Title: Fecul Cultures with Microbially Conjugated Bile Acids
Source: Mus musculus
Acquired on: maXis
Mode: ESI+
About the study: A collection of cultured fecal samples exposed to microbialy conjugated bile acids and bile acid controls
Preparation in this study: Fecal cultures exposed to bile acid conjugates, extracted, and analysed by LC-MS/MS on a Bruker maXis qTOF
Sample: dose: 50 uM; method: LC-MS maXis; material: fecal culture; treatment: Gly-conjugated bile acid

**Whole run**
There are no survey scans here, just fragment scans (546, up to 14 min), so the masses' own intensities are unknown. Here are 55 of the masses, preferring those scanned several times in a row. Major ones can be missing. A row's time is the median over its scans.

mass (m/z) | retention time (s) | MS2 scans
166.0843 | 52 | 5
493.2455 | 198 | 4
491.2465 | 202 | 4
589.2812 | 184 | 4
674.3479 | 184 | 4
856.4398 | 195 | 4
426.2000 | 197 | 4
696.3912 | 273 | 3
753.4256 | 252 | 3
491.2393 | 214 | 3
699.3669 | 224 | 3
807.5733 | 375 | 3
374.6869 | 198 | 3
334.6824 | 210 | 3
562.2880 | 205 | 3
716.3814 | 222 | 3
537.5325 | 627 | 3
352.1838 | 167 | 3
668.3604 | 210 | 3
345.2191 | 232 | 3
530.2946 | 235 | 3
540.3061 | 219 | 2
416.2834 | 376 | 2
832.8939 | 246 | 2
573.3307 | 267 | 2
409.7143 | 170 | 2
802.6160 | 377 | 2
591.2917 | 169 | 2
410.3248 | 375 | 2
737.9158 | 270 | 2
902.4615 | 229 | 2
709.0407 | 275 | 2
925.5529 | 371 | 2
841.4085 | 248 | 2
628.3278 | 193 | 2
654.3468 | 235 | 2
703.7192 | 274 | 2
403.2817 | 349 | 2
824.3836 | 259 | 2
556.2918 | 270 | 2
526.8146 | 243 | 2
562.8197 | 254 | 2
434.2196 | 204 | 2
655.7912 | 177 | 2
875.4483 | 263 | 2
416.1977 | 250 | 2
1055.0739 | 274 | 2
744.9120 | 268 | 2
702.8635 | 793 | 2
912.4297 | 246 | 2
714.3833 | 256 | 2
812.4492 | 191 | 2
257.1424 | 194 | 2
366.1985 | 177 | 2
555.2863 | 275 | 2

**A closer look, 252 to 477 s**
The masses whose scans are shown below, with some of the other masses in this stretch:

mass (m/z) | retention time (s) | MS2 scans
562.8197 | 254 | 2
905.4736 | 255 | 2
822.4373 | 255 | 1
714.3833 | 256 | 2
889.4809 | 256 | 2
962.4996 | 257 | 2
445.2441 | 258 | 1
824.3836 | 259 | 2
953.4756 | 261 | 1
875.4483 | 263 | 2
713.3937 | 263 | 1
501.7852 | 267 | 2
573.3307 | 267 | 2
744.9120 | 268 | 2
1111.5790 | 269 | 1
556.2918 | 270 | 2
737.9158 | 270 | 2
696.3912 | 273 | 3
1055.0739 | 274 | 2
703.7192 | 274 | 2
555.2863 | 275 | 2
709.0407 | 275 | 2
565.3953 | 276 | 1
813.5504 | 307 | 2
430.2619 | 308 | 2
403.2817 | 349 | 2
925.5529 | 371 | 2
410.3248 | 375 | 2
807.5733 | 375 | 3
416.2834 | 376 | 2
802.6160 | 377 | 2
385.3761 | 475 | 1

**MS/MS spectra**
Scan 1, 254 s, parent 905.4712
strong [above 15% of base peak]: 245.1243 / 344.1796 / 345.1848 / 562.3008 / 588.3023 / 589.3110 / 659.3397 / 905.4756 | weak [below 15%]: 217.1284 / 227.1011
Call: Tentatively CC(NC(=O)C(NC(=O)C(N)Cc1ccccc1)C(C)C)C(=O)N1CCCC1C(=O)NC(Cc1ccccc1)C(=O)N1CCCC1C(=O)NC(CCC(=O)O)C(=O)NC(C(=O)O)C(C)C or a related isomer (C46H64N8O11, [M+H]+). Likely class: Carboxylic acids and derivatives.
Peak assignments: 905.4756: C46H65N8O11+ precursor; 217.1284: C8H17N4O3+

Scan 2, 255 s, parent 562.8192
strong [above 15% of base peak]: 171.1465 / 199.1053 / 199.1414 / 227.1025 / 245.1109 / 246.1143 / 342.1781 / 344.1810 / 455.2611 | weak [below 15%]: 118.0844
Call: Fragments with one fitting formula: 118.0844 C5H12NO2+. No confident formula. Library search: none.

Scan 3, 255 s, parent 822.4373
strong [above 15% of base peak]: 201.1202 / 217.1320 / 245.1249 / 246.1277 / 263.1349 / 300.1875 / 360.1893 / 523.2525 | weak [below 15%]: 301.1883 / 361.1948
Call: Ion C42H60N7O10+, likely [M+H]+ of C42H59N7O10; structure open. Likely class: Carboxylic acids and derivatives.
Structure candidates for C42H59N7O10 [M+H]+, most likely first: CC(C)CC(NC(=O)C(N)CO)C(=O)NC(C(=O)NC(Cc1ccc(O)cc1)C(=O)N1CCCC1C(=O)NC(Cc1ccccc1)C(=O)N1CCCC1C(=O)O)C(C)C (in silico) 0.11; CCC(C)C(NC(=O)C(N)CO)C(=O)NC(C(=O)NC(Cc1ccc(O)cc1)C(=O)N1CCCC1C(=O)NC(Cc1ccccc1)C(=O)N1CCCC1C(=O)O)C(C)C (in silico) 0.04; something else 0.85
Peak assignments: 245.1249: C14H17N2O2+; 217.1320: C13H17N2O+; 201.1202: C9H17N2O3+

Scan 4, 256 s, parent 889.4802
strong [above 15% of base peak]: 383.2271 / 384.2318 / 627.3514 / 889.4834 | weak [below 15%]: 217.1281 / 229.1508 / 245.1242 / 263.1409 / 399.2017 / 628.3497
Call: Ion C46H65N8O10+, likely [M+H]+ of C46H64N8O10; structure open.
Structure candidates for C46H64N8O10 [M+H]+, most likely first: CCC(C)C(NC(=O)C1CCCN1C(=O)CNC(=O)C1CCCN1C(=O)C(Cc1ccccc1)NC(=O)C1CCCN1C(=O)C(Cc1ccc(O)cc1)NC(=O)C(N)C(C)C)C(=O)O 0.17; something else 0.83
Peak assignments: 217.1281: C8H17N4O3+

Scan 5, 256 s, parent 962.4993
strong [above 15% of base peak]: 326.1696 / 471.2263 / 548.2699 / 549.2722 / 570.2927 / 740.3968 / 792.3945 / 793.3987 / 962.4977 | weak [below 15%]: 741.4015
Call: Ion C48H68N9O12+, likely [M+H]+ of C48H67N9O12; structure open.
Structure candidates for C48H67N9O12 [M+H]+, most likely first: CC(NC(=O)C(N)C(C)C)C(=O)N1CCCC1C(=O)NC(Cc1ccccc1)C(=O)N1CCCC1C(=O)NC(CCC(=O)O)C(=O)NC(C(=O)NC(Cc1ccccc1)C(=O)NCC(=O)O)C(C)C (in silico) 0.14; something else 0.86

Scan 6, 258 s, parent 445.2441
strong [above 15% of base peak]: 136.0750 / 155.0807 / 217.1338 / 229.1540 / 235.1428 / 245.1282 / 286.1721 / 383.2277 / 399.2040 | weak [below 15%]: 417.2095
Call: Neutral losses: C2H4 to 417.2095, C2H6O to 399.2040. No confident formula. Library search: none.

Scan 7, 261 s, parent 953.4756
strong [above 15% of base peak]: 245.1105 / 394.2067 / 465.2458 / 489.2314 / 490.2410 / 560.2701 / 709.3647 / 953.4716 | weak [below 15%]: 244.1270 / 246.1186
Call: Ion formula probably C50H65N8O11+.
Structure candidates for C50H64N8O11 [M+H]+, most likely first: CC(NC(=O)C(NC(=O)C(Cc1ccccc1)NC(=O)C(N)Cc1ccccc1)C(C)C)C(=O)N1CCCC1C(=O)NC(Cc1ccccc1)C(=O)N1CCCC1C(=O)NC(CCC(=O)O)C(=O)O (in silico) 0.12; something else 0.88

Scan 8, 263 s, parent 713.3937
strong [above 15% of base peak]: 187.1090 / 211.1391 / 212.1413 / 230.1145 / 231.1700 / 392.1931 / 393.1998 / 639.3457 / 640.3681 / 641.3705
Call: No confident formula. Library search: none.

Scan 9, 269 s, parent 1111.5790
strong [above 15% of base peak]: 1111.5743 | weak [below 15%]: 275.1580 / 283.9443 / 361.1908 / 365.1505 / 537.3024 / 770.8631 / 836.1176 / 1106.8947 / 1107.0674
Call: Ion C55H80N10NaO13+, likely [M+Na]+ of C55H80N10O13; structure open. Another ion of the same compound would help confirm this.

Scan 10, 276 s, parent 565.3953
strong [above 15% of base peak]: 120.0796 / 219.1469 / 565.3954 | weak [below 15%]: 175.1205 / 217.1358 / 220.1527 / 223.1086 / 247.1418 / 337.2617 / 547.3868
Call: Candidate ion formulas, none certain: C33H54N2NaO4+ 0.21. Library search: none.

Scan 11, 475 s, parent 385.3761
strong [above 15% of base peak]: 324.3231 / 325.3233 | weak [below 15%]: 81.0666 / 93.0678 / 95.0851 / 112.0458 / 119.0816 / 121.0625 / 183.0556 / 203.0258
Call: Tentatively N,N-dimethyl-3-(octadecanoylamino)propan-1-amine oxide, CCCCCCCCCCCCCCCCCC(=O)NCCC[N+](C)(C)[O-] or a related isomer (C23H48N2O2, [M+H]+). Likely class: Fatty Acyls.
Peak assignments: 324.3231: C21H42NO+; 121.0625: C8H9O+; 119.0816: C4H11N2O2+; 95.0851: C7H11+

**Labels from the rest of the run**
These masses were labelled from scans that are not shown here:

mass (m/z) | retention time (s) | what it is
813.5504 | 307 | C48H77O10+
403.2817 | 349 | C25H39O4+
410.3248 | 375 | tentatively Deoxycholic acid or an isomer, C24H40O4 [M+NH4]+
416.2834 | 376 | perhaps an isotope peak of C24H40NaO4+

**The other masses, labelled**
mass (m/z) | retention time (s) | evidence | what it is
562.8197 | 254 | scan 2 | no label
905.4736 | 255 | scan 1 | tentatively CC(NC(=O)C(NC(=O)C(N)Cc1ccccc1)C(C)C)C(=O)N1CCCC1C(=O)NC(Cc1ccccc1)C(=O)N1CCCC1C(=O)NC(CCC(=O)O)C(=O)NC(C(=O)O)C(C)C or an isomer, C46H64N8O11 [M+H]+
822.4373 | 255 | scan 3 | probably C42H59N7O10 [M+H]+
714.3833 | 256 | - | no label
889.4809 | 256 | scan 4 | probably C46H64N8O10 [M+H]+
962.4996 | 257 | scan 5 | probably C48H67N9O12 [M+H]+
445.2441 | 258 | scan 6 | no label
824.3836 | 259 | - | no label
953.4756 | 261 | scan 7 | tentatively C50H65N8O11+
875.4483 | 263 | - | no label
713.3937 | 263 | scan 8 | no label
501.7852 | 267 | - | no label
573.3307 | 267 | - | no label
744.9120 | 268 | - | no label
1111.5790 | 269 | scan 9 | probably C55H80N10O13 [M+Na]+
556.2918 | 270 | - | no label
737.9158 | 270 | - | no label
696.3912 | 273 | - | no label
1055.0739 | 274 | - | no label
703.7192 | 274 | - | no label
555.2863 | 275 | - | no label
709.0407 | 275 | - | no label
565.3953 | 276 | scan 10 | no label
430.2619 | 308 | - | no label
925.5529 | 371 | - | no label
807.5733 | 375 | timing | probably [2M+Na]+ of the molecule that gives 410.3248 (tentatively Deoxycholic acid or an isomer)
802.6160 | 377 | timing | probably [2M+NH4]+ of the molecule that gives 410.3248 (tentatively Deoxycholic acid or an isomer)
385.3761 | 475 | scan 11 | tentatively N,N-dimethyl-3-(octadecanoylamino)propan-1-amine oxide or an isomer, C23H48N2O2 [M+H]+, usually a lab contaminant

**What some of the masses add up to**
- At 375 s, 3 masses probably come from one molecule, tentatively Deoxycholic acid or an isomer (C24H40O4): 410.3248 [M+NH4]+, 807.5733 [2M+Na]+ and 802.6160 [2M+NH4]+.